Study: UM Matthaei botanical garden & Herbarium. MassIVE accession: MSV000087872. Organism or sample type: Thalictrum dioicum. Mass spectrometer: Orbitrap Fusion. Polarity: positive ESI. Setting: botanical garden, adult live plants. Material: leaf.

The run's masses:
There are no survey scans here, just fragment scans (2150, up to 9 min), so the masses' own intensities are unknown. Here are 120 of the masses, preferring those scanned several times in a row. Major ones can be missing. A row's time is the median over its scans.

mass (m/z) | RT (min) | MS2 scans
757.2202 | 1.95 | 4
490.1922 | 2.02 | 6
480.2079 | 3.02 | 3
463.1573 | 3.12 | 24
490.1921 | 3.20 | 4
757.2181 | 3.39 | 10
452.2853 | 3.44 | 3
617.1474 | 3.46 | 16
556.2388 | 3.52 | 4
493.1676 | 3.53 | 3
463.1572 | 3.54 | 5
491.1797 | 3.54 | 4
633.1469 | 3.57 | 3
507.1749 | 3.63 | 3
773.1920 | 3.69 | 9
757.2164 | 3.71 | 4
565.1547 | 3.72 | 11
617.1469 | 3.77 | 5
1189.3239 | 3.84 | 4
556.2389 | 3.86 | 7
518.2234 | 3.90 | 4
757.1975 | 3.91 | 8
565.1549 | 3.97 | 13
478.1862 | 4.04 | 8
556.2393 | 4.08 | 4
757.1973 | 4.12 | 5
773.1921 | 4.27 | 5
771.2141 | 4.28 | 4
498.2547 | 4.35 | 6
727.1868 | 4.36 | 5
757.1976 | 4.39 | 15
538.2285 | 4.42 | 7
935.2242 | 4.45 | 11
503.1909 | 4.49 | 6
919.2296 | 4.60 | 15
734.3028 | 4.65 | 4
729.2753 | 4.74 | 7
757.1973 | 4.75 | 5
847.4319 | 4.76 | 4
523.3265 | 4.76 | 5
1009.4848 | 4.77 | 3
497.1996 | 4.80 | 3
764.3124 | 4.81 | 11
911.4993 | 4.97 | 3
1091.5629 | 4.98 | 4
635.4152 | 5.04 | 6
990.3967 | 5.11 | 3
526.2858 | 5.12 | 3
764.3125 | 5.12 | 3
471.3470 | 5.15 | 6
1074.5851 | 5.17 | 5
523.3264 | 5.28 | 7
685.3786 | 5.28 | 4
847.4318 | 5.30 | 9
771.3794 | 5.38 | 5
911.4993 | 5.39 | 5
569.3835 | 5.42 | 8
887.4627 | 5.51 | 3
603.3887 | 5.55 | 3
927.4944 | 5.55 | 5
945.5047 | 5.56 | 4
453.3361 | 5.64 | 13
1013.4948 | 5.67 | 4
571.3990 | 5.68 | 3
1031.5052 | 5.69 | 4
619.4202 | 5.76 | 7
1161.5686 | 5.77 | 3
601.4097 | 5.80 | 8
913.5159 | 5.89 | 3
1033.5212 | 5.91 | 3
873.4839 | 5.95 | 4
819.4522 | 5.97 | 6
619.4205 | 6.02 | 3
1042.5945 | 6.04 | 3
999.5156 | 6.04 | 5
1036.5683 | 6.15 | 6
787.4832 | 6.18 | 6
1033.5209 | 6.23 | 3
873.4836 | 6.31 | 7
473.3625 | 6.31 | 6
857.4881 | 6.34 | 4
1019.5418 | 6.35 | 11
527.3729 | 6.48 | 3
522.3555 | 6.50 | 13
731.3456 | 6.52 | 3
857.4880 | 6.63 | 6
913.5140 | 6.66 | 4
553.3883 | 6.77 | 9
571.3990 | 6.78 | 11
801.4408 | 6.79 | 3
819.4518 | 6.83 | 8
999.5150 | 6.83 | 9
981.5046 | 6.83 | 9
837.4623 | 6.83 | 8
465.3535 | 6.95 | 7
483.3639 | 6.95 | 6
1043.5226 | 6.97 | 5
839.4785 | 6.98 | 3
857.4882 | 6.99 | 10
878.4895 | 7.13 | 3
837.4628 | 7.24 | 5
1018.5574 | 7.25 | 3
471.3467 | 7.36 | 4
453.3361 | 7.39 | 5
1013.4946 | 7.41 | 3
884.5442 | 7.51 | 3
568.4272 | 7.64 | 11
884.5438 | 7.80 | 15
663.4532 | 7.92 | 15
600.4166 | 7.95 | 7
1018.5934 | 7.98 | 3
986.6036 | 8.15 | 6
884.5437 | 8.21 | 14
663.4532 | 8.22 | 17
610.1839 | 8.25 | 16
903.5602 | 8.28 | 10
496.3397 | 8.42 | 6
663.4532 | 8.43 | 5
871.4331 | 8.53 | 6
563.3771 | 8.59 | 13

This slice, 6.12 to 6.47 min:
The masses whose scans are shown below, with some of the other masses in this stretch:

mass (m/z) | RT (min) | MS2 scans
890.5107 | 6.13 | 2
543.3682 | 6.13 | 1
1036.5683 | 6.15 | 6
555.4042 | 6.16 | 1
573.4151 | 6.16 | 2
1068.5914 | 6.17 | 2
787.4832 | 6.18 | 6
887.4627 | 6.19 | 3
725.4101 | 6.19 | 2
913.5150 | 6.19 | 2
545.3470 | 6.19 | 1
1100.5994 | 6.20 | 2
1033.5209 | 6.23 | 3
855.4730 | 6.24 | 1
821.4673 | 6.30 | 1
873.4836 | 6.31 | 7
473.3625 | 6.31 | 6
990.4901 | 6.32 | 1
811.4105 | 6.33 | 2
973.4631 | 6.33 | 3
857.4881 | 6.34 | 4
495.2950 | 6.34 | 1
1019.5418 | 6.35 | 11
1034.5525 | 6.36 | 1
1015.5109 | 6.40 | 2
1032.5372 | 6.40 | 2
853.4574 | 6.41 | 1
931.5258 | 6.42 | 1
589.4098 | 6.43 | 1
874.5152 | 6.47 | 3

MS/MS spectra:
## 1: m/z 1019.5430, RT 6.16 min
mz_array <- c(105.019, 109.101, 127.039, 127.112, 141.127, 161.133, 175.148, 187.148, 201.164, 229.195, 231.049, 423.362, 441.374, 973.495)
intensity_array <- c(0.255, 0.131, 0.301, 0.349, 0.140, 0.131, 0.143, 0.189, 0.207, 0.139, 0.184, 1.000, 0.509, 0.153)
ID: Ion C50H83O21+, likely [M+H]+ of C50H82O21; structure open. Class: Steroids and steroid derivatives.
Fragment ions:
- m/z 105.019 C3H5O4+
- m/z 109.101 C8H13+
- m/z 127.112 C8H15O+
- m/z 141.127 C9H17O+
- m/z 229.195 C17H25+
- m/z 231.049 C9H11O7+
- m/z 423.362 C30H47O+
- m/z 441.374 C30H49O2+

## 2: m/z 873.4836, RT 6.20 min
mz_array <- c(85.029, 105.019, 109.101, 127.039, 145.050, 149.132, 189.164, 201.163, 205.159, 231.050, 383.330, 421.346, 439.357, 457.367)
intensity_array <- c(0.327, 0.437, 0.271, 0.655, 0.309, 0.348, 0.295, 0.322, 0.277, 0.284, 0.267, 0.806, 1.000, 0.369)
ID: Ion formula C44H73O17+; adduct and structure open. Class: Steroids and steroid derivatives.
Fragment ions:
- m/z 85.029 C4H5O2+
- m/z 105.019 C3H5O4+
- m/z 109.101 C8H13+
- m/z 149.132 C11H17+
- m/z 189.164 C14H21+
- m/z 205.159 C14H21O+
- m/z 231.050 C9H11O7+
- m/z 383.330 C27H43O+
- m/z 421.346 C30H45O+
- m/z 439.357 C30H47O2+
- m/z 457.367 C30H49O3+

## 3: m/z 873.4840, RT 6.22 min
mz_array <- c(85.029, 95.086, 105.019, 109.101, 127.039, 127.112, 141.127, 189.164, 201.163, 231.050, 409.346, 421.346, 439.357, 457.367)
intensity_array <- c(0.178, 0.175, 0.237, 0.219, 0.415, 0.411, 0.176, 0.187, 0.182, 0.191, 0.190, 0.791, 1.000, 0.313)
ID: Ion formula C44H73O17+; adduct and structure open.
Fragment ions:
- m/z 85.029 C4H5O2+
- m/z 95.086 C7H11+
- m/z 105.019 C3H5O4+
- m/z 109.101 C8H13+
- m/z 127.112 C8H15O+
- m/z 141.127 C9H17O+
- m/z 189.164 C14H21+
- m/z 231.050 C9H11O7+
- m/z 409.346 C29H45O+
- m/z 421.346 C30H45O+
- m/z 439.357 C30H47O2+
- m/z 457.367 C30H49O3+

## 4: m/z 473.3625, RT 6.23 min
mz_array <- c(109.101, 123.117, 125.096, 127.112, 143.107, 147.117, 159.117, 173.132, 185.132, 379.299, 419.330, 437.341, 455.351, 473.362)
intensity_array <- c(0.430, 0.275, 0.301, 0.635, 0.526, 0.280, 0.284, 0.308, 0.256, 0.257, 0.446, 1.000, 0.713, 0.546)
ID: Ion formula C30H49O4+; adduct and structure open.
Fragment ions:
- m/z 109.101 C8H13+
- m/z 123.117 C9H15+
- m/z 125.096 C8H13O+
- m/z 127.112 C8H15O+
- m/z 143.107 C8H15O2+
- m/z 185.132 C14H17+
- m/z 379.299 C27H39O+
- m/z 419.330 C30H43O+
- m/z 437.341 C30H45O2+
- m/z 455.351 C30H47O3+
- m/z 473.362 C30H49O4+ precursor

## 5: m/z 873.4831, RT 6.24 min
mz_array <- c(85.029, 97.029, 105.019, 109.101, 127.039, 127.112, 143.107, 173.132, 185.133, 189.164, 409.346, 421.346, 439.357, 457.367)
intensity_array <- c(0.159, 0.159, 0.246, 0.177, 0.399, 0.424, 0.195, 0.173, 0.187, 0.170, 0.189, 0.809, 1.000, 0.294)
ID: Ion formula C44H73O17+; adduct and structure open. Class: Steroids and steroid derivatives.
Fragment ions:
- m/z 85.029 C4H5O2+
- m/z 97.029 C5H5O2+
- m/z 105.019 C3H5O4+
- m/z 109.101 C8H13+
- m/z 127.112 C8H15O+
- m/z 143.107 C8H15O2+
- m/z 185.133 C14H17+
- m/z 189.164 C14H21+
- m/z 409.346 C29H45O+
- m/z 421.346 C30H45O+
- m/z 439.357 C30H47O2+
- m/z 457.367 C30H49O3+

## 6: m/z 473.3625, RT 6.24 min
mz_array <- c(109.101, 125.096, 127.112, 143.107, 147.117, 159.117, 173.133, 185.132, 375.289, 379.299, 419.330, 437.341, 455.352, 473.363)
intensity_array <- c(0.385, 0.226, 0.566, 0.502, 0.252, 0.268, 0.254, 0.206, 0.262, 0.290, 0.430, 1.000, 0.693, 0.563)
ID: Ion formula C30H49O4+; adduct and structure open.
Fragment ions:
- m/z 109.101 C8H13+
- m/z 125.096 C8H13O+
- m/z 127.112 C8H15O+
- m/z 143.107 C8H15O2+
- m/z 185.132 C14H17+
- m/z 375.289 C24H39O3+
- m/z 379.299 C27H39O+
- m/z 419.330 C30H43O+
- m/z 437.341 C30H45O2+
- m/z 455.352 C30H47O3+
- m/z 473.363 C30H49O4+ precursor

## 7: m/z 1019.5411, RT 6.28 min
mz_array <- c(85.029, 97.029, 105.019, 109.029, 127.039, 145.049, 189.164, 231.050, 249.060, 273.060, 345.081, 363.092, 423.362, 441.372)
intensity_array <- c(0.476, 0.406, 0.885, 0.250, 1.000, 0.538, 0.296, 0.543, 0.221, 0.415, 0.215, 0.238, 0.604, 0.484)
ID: Ion formula C50H83O21+; adduct and structure open. Class: Steroids and steroid derivatives.
Fragment ions:
- m/z 85.029 C4H5O2+
- m/z 97.029 C5H5O2+
- m/z 105.019 C3H5O4+
- m/z 109.029 C6H5O2+
- m/z 189.164 C14H21+
- m/z 231.050 C9H11O7+
- m/z 249.060 C9H13O8+
- m/z 273.060 C11H13O8+
- m/z 345.081 C14H17O10+
- m/z 363.092 C14H19O11+
- m/z 423.362 C30H47O+
- m/z 441.372 C30H49O2+

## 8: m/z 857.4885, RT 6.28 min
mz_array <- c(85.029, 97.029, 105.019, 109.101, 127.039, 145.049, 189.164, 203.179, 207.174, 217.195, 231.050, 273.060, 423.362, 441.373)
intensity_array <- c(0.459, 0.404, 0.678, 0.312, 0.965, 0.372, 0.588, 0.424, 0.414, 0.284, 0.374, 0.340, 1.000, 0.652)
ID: Ion formula C44H73O16+; adduct and structure open.
Fragment ions:
- m/z 85.029 C4H5O2+
- m/z 97.029 C5H5O2+
- m/z 105.019 C3H5O4+
- m/z 109.101 C8H13+
- m/z 189.164 C14H21+
- m/z 203.179 C15H23+
- m/z 207.174 C14H23O+
- m/z 217.195 C16H25+
- m/z 231.050 C9H11O7+
- m/z 273.060 C11H13O8+
- m/z 423.362 C30H47O+
- m/z 441.373 C30H49O2+

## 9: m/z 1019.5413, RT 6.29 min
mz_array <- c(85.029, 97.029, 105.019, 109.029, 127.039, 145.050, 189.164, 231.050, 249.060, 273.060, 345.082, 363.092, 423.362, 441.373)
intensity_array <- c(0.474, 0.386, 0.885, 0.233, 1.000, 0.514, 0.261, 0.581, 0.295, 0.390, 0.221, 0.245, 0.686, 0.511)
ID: Ion formula C50H83O21+; adduct and structure open. Class: Steroids and steroid derivatives.
Fragment ions:
- m/z 85.029 C4H5O2+
- m/z 97.029 C5H5O2+
- m/z 105.019 C3H5O4+
- m/z 109.029 C6H5O2+
- m/z 189.164 C14H21+
- m/z 231.050 C9H11O7+
- m/z 249.060 C9H13O8+
- m/z 273.060 C11H13O8+
- m/z 345.082 C14H17O10+
- m/z 363.092 C14H19O11+
- m/z 423.362 C30H47O+
- m/z 441.373 C30H49O2+

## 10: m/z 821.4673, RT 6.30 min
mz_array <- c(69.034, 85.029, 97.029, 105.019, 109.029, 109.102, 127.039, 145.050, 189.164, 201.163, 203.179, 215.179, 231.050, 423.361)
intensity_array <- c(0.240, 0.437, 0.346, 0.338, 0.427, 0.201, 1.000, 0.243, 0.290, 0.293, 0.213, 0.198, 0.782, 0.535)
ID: Ion formula C44H69O14+; adduct and structure open.
Fragment ions:
- m/z 69.034 C4H5O+
- m/z 85.029 C4H5O2+
- m/z 97.029 C5H5O2+
- m/z 105.019 C3H5O4+
- m/z 109.029 C6H5O2+
- m/z 109.102 C8H13+
- m/z 189.164 C14H21+
- m/z 203.179 C15H23+
- m/z 215.179 C16H23+
- m/z 231.050 C9H11O7+
- m/z 423.361 C30H47O+

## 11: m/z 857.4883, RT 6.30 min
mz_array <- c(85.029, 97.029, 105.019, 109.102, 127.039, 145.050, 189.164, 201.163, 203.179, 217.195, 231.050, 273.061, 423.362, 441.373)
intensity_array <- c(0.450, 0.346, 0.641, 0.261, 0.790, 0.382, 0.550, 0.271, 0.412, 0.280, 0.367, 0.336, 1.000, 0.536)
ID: Ion formula C44H73O16+; adduct and structure open.
Fragment ions:
- m/z 85.029 C4H5O2+
- m/z 97.029 C5H5O2+
- m/z 105.019 C3H5O4+
- m/z 109.102 C8H13+
- m/z 189.164 C14H21+
- m/z 203.179 C15H23+
- m/z 217.195 C16H25+
- m/z 231.050 C9H11O7+
- m/z 273.061 C11H13O8+
- m/z 423.362 C30H47O+
- m/z 441.373 C30H49O2+

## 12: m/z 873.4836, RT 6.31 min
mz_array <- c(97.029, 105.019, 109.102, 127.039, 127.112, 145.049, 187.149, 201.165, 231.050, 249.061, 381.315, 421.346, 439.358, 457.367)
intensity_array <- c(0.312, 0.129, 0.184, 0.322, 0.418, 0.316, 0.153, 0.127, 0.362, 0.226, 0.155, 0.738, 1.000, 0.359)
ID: Ion C44H73O17+, likely [M+H]+ of C44H72O17; structure open. Class: Steroids and steroid derivatives.
Fragment ions:
- m/z 97.029 C5H5O2+
- m/z 105.019 C3H5O4+
- m/z 109.102 C8H13+
- m/z 127.112 C8H15O+
- m/z 231.050 C9H11O7+
- m/z 249.061 C9H13O8+
- m/z 381.315 C27H41O+
- m/z 421.346 C30H45O+
- m/z 439.358 C30H47O2+
- m/z 457.367 C30H49O3+

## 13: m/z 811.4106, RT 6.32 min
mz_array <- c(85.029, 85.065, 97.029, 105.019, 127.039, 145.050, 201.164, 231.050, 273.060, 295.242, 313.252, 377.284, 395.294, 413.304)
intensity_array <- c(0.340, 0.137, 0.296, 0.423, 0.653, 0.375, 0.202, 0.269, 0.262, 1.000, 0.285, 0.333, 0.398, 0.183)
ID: Ion formula probably C41H63O16+.
Fragment ions:
- m/z 85.029 C4H5O2+
- m/z 85.065 C5H9O+
- m/z 97.029 C5H5O2+
- m/z 105.019 C3H5O4+
- m/z 231.050 C9H11O7+
- m/z 273.060 C11H13O8+
- m/z 295.242 C22H31+
- m/z 313.252 C22H33O+
- m/z 377.284 C27H37O+
- m/z 395.294 C27H39O2+
- m/z 413.304 C27H41O3+

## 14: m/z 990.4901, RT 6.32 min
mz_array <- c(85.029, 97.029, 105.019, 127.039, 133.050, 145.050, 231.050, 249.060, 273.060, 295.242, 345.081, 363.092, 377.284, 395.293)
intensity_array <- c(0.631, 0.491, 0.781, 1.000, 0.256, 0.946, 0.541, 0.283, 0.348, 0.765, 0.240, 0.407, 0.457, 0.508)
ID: Ion C47H76NO21+, likely [M+NH4]+ of C47H72O21; structure open.
Fragment ions:
- m/z 85.029 C4H5O2+
- m/z 97.029 C5H5O2+
- m/z 105.019 C3H5O4+
- m/z 133.050 C5H9O4+
- m/z 231.050 C9H11O7+
- m/z 249.060 C9H13O8+
- m/z 273.060 C11H13O8+
- m/z 295.242 C22H31+
- m/z 345.081 C14H17O10+
- m/z 363.092 C14H19O11+
- m/z 377.284 C27H37O+
- m/z 395.293 C27H39O2+

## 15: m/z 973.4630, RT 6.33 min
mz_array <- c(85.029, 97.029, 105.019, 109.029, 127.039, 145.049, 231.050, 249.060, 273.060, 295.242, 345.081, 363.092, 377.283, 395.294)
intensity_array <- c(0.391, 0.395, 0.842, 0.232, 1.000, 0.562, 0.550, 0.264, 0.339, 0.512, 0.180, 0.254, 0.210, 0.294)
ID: Comes out with scan 14, and the two masses fit one molecule, C47H72O21, as [M+NH4]+ there and [M+H]+ here. The ion is then C47H73O21+.
Fragment ions:
- m/z 85.029 C4H5O2+
- m/z 97.029 C5H5O2+
- m/z 105.019 C3H5O4+
- m/z 109.029 C6H5O2+
- m/z 231.050 C9H11O7+
- m/z 249.060 C9H13O8+
- m/z 273.060 C11H13O8+
- m/z 295.242 C22H31+
- m/z 345.081 C14H17O10+
- m/z 363.092 C14H19O11+
- m/z 377.283 C27H37O+
- m/z 395.294 C27H39O2+

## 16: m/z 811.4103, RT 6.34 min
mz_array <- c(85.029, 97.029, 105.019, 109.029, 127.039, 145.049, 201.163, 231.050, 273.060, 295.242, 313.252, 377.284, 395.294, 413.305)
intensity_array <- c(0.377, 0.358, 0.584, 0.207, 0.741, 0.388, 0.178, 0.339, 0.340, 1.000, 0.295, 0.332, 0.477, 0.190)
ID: Ion formula probably C41H63O16+.
Fragment ions:
- m/z 85.029 C4H5O2+
- m/z 97.029 C5H5O2+
- m/z 105.019 C3H5O4+
- m/z 109.029 C6H5O2+
- m/z 231.050 C9H11O7+
- m/z 273.060 C11H13O8+
- m/z 295.242 C22H31+
- m/z 313.252 C22H33O+
- m/z 377.284 C27H37O+
- m/z 395.294 C27H39O2+
- m/z 413.305 C27H41O3+

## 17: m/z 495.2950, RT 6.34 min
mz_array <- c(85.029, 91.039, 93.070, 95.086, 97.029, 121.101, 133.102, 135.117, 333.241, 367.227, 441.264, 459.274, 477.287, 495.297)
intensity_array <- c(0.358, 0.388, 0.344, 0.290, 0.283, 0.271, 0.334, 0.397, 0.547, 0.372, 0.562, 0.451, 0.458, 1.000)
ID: Ion formula probably C27H43O8+.
Fragment ions:
- m/z 85.029 C4H5O2+
- m/z 91.039 C3H7O3+
- m/z 93.070 C7H9+
- m/z 95.086 C7H11+
- m/z 97.029 C5H5O2+
- m/z 333.241 C21H33O3+
- m/z 367.227 C24H31O3+
- m/z 441.264 C27H37O5+
- m/z 459.274 C27H39O6+
- m/z 477.287 C27H41O7+
- m/z 495.297 C27H43O8+ precursor

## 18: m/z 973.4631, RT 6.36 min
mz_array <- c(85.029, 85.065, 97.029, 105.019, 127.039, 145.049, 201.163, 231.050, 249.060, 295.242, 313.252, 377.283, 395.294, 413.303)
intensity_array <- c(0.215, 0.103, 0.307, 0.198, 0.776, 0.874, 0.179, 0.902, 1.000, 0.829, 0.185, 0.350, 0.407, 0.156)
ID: Appears at about the same time as scan 14, and the two masses fit one molecule, C47H72O21, as [M+NH4]+ there and [M+H]+ here. The ion is then C47H73O21+.
Fragment ions:
- m/z 85.029 C4H5O2+
- m/z 85.065 C5H9O+
- m/z 97.029 C5H5O2+
- m/z 105.019 C3H5O4+
- m/z 231.050 C9H11O7+
- m/z 249.060 C9H13O8+
- m/z 295.242 C22H31+
- m/z 313.252 C22H33O+
- m/z 377.283 C27H37O+
- m/z 395.294 C27H39O2+

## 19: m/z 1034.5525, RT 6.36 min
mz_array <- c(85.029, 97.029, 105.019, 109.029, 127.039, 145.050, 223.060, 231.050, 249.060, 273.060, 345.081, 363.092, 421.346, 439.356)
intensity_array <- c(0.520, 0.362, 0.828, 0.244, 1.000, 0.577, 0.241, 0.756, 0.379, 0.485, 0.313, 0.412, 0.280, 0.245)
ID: Ion C50H84NO21+, likely [M+NH4]+ of C50H80O21; structure open. Class: Prenol lipids.
Fragment ions:
- m/z 85.029 C4H5O2+
- m/z 97.029 C5H5O2+
- m/z 105.019 C3H5O4+
- m/z 109.029 C6H5O2+
- m/z 223.060 C11H11O5+
- m/z 231.050 C9H11O7+
- m/z 249.060 C9H13O8+
- m/z 273.060 C11H13O8+
- m/z 345.081 C14H17O10+
- m/z 363.092 C14H19O11+
- m/z 421.346 C30H45O+
- m/z 439.356 C30H47O2+

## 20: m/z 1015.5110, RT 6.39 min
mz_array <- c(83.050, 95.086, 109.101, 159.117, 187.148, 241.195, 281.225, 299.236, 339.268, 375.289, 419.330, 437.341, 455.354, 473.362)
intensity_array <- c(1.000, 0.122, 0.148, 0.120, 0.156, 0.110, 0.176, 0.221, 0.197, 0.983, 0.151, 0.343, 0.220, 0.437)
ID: Ion formula probably C50H79O21+.
Fragment ions:
- m/z 83.050 C5H7O+
- m/z 95.086 C7H11+
- m/z 109.101 C8H13+
- m/z 241.195 C18H25+
- m/z 299.236 C21H31O+
- m/z 339.268 C24H35O+
- m/z 375.289 C24H39O3+
- m/z 419.330 C30H43O+
- m/z 437.341 C30H45O2+
- m/z 455.354 C30H47O3+
- m/z 473.362 C30H49O4+

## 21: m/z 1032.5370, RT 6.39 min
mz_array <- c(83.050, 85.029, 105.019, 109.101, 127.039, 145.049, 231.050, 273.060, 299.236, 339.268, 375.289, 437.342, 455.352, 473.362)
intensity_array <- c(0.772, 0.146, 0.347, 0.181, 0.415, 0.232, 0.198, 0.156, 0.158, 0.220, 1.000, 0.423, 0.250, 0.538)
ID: Ion C50H82NO21+, likely [M+NH4]+ of C50H78O21; structure open. Class: Prenol lipids.
Fragment ions:
- m/z 83.050 C5H7O+
- m/z 85.029 C4H5O2+
- m/z 105.019 C3H5O4+
- m/z 109.101 C8H13+
- m/z 231.050 C9H11O7+
- m/z 273.060 C11H13O8+
- m/z 299.236 C21H31O+
- m/z 339.268 C24H35O+
- m/z 375.289 C24H39O3+
- m/z 437.342 C30H45O2+
- m/z 455.352 C30H47O3+
- m/z 473.362 C30H49O4+

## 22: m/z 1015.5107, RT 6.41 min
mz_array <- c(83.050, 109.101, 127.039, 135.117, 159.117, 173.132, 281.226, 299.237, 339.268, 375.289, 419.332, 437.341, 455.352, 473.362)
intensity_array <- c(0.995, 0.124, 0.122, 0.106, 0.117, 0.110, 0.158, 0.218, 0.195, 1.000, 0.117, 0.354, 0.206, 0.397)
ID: Elutes with scan 21, and together they fit one molecule, C50H78O21, as [M+NH4]+ there and [M+H]+ here. That would make the ion C50H79O21+.
Fragment ions:
- m/z 83.050 C5H7O+
- m/z 109.101 C8H13+
- m/z 281.226 C21H29+
- m/z 299.237 C21H31O+
- m/z 339.268 C24H35O+
- m/z 375.289 C24H39O3+
- m/z 419.332 C30H43O+
- m/z 437.341 C30H45O2+
- m/z 455.352 C30H47O3+
- m/z 473.362 C30H49O4+

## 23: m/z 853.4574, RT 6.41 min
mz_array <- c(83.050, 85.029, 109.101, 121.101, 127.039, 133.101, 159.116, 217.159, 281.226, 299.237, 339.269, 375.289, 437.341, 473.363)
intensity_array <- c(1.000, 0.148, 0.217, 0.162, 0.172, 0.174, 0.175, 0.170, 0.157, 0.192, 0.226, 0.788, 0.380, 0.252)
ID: Ion formula probably C44H69O16+.
Fragment ions:
- m/z 83.050 C5H7O+
- m/z 85.029 C4H5O2+
- m/z 109.101 C8H13+
- m/z 217.159 C15H21O+
- m/z 281.226 C21H29+
- m/z 299.237 C21H31O+
- m/z 339.269 C24H35O+
- m/z 375.289 C24H39O3+
- m/z 437.341 C30H45O2+
- m/z 473.363 C30H49O4+

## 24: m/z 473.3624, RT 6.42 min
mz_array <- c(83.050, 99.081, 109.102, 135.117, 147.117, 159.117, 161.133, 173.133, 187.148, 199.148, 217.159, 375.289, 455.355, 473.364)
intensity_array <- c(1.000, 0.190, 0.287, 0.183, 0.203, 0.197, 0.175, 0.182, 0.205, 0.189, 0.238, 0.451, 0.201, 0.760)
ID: Ion formula C30H49O4+; adduct and structure open.
Fragment ions:
- m/z 83.050 C5H7O+
- m/z 99.081 C6H11O+
- m/z 109.102 C8H13+
- m/z 199.148 C15H19+
- m/z 217.159 C15H21O+
- m/z 375.289 C24H39O3+
- m/z 473.364 C30H49O4+ precursor

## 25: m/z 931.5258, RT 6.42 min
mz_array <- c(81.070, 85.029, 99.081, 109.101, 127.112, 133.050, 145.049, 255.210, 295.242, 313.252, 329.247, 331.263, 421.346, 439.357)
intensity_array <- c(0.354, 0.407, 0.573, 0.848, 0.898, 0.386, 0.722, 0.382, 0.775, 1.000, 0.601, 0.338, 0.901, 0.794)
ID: Ion formula probably C47H79O18+.
Fragment ions:
- m/z 81.070 C6H9+
- m/z 85.029 C4H5O2+
- m/z 99.081 C6H11O+
- m/z 109.101 C8H13+
- m/z 127.112 C8H15O+
- m/z 133.050 C5H9O4+
- m/z 255.210 C19H27+
- m/z 295.242 C22H31+
- m/z 313.252 C22H33O+
- m/z 329.247 C22H33O2+
- m/z 331.263 C22H35O2+
- m/z 421.346 C30H45O+
- m/z 439.357 C30H47O2+

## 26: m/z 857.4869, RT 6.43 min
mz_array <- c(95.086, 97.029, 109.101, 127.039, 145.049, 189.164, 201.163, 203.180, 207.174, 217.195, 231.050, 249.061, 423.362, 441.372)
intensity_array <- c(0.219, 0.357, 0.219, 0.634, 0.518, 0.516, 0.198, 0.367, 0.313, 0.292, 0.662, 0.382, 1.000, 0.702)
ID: Ion C44H73O16+, likely [M+H]+ of C44H72O16; structure open.
Fragment ions:
- m/z 95.086 C7H11+
- m/z 97.029 C5H5O2+
- m/z 109.101 C8H13+
- m/z 189.164 C14H21+
- m/z 203.180 C15H23+
- m/z 207.174 C14H23O+
- m/z 217.195 C16H25+
- m/z 231.050 C9H11O7+
- m/z 249.061 C9H13O8+
- m/z 423.362 C30H47O+
- m/z 441.372 C30H49O2+

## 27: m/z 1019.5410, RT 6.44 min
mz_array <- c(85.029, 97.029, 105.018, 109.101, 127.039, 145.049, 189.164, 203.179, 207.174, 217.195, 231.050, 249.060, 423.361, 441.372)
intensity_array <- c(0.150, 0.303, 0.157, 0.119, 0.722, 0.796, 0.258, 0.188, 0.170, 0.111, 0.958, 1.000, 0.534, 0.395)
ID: Ion formula C50H83O21+; adduct and structure open. Class: Steroids and steroid derivatives.
Fragment ions:
- m/z 85.029 C4H5O2+
- m/z 97.029 C5H5O2+
- m/z 105.018 C3H5O4+
- m/z 109.101 C8H13+
- m/z 189.164 C14H21+
- m/z 203.179 C15H23+
- m/z 207.174 C14H23O+
- m/z 217.195 C16H25+
- m/z 231.050 C9H11O7+
- m/z 249.060 C9H13O8+
- m/z 423.361 C30H47O+
- m/z 441.372 C30H49O2+

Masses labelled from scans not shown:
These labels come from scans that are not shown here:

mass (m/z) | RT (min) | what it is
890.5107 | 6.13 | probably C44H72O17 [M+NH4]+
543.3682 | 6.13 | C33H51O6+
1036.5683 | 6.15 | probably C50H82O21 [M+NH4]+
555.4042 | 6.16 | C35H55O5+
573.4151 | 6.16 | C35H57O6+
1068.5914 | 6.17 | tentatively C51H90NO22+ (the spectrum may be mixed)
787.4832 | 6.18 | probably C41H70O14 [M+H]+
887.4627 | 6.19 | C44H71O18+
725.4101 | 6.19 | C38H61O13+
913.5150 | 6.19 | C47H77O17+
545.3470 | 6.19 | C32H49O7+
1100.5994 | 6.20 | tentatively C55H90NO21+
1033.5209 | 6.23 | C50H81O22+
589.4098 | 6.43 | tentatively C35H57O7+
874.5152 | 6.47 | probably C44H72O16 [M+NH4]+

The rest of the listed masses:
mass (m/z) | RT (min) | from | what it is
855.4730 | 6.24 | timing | probably [M+H-H2O]+ of the molecule that gives 873.4836 (C44H72O17)
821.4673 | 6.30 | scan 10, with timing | probably [M+H-2H2O]+ of the molecule that gives 857.4881 (C44H72O16)
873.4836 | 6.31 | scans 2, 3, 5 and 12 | probably C44H72O17 [M+H]+
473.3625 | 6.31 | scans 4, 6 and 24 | C30H49O4+
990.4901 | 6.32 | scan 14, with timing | probably [M+NH4]+ of the molecule that gives 973.4631 (C47H72O21)
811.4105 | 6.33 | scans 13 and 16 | tentatively C41H63O16+
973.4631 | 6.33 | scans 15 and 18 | probably C47H72O21 [M+H]+
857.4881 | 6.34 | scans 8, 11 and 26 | probably C44H72O16 [M+H]+
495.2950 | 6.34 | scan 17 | tentatively C27H43O8+
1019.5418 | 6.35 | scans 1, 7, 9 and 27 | probably C50H82O21 [M+H]+
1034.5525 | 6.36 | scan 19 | probably C50H80O21 [M+NH4]+
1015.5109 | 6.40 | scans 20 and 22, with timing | probably [M+H]+ of the molecule that gives 1032.5372 (C50H78O21)
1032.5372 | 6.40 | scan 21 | probably C50H78O21 [M+NH4]+
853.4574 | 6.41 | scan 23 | tentatively C44H69O16+
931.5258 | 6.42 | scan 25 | tentatively C47H79O18+

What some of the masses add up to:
- At 6.31 min, 2 masses probably come from one molecule, C44H72O17: 873.4836 [M+H]+ and 855.4730 [M+H-H2O]+.
- At 6.33 min, 2 masses probably come from one molecule, C47H72O21: 973.4631 [M+H]+ and 990.4901 [M+NH4]+.
- At 6.34 min, 2 masses probably come from one molecule, C44H72O16: 857.4881 [M+H]+ and 821.4673 [M+H-2H2O]+.
- At 6.40 min, 2 masses probably come from one molecule, C50H78O21: 1032.5372 [M+NH4]+ and 1015.5109 [M+H]+.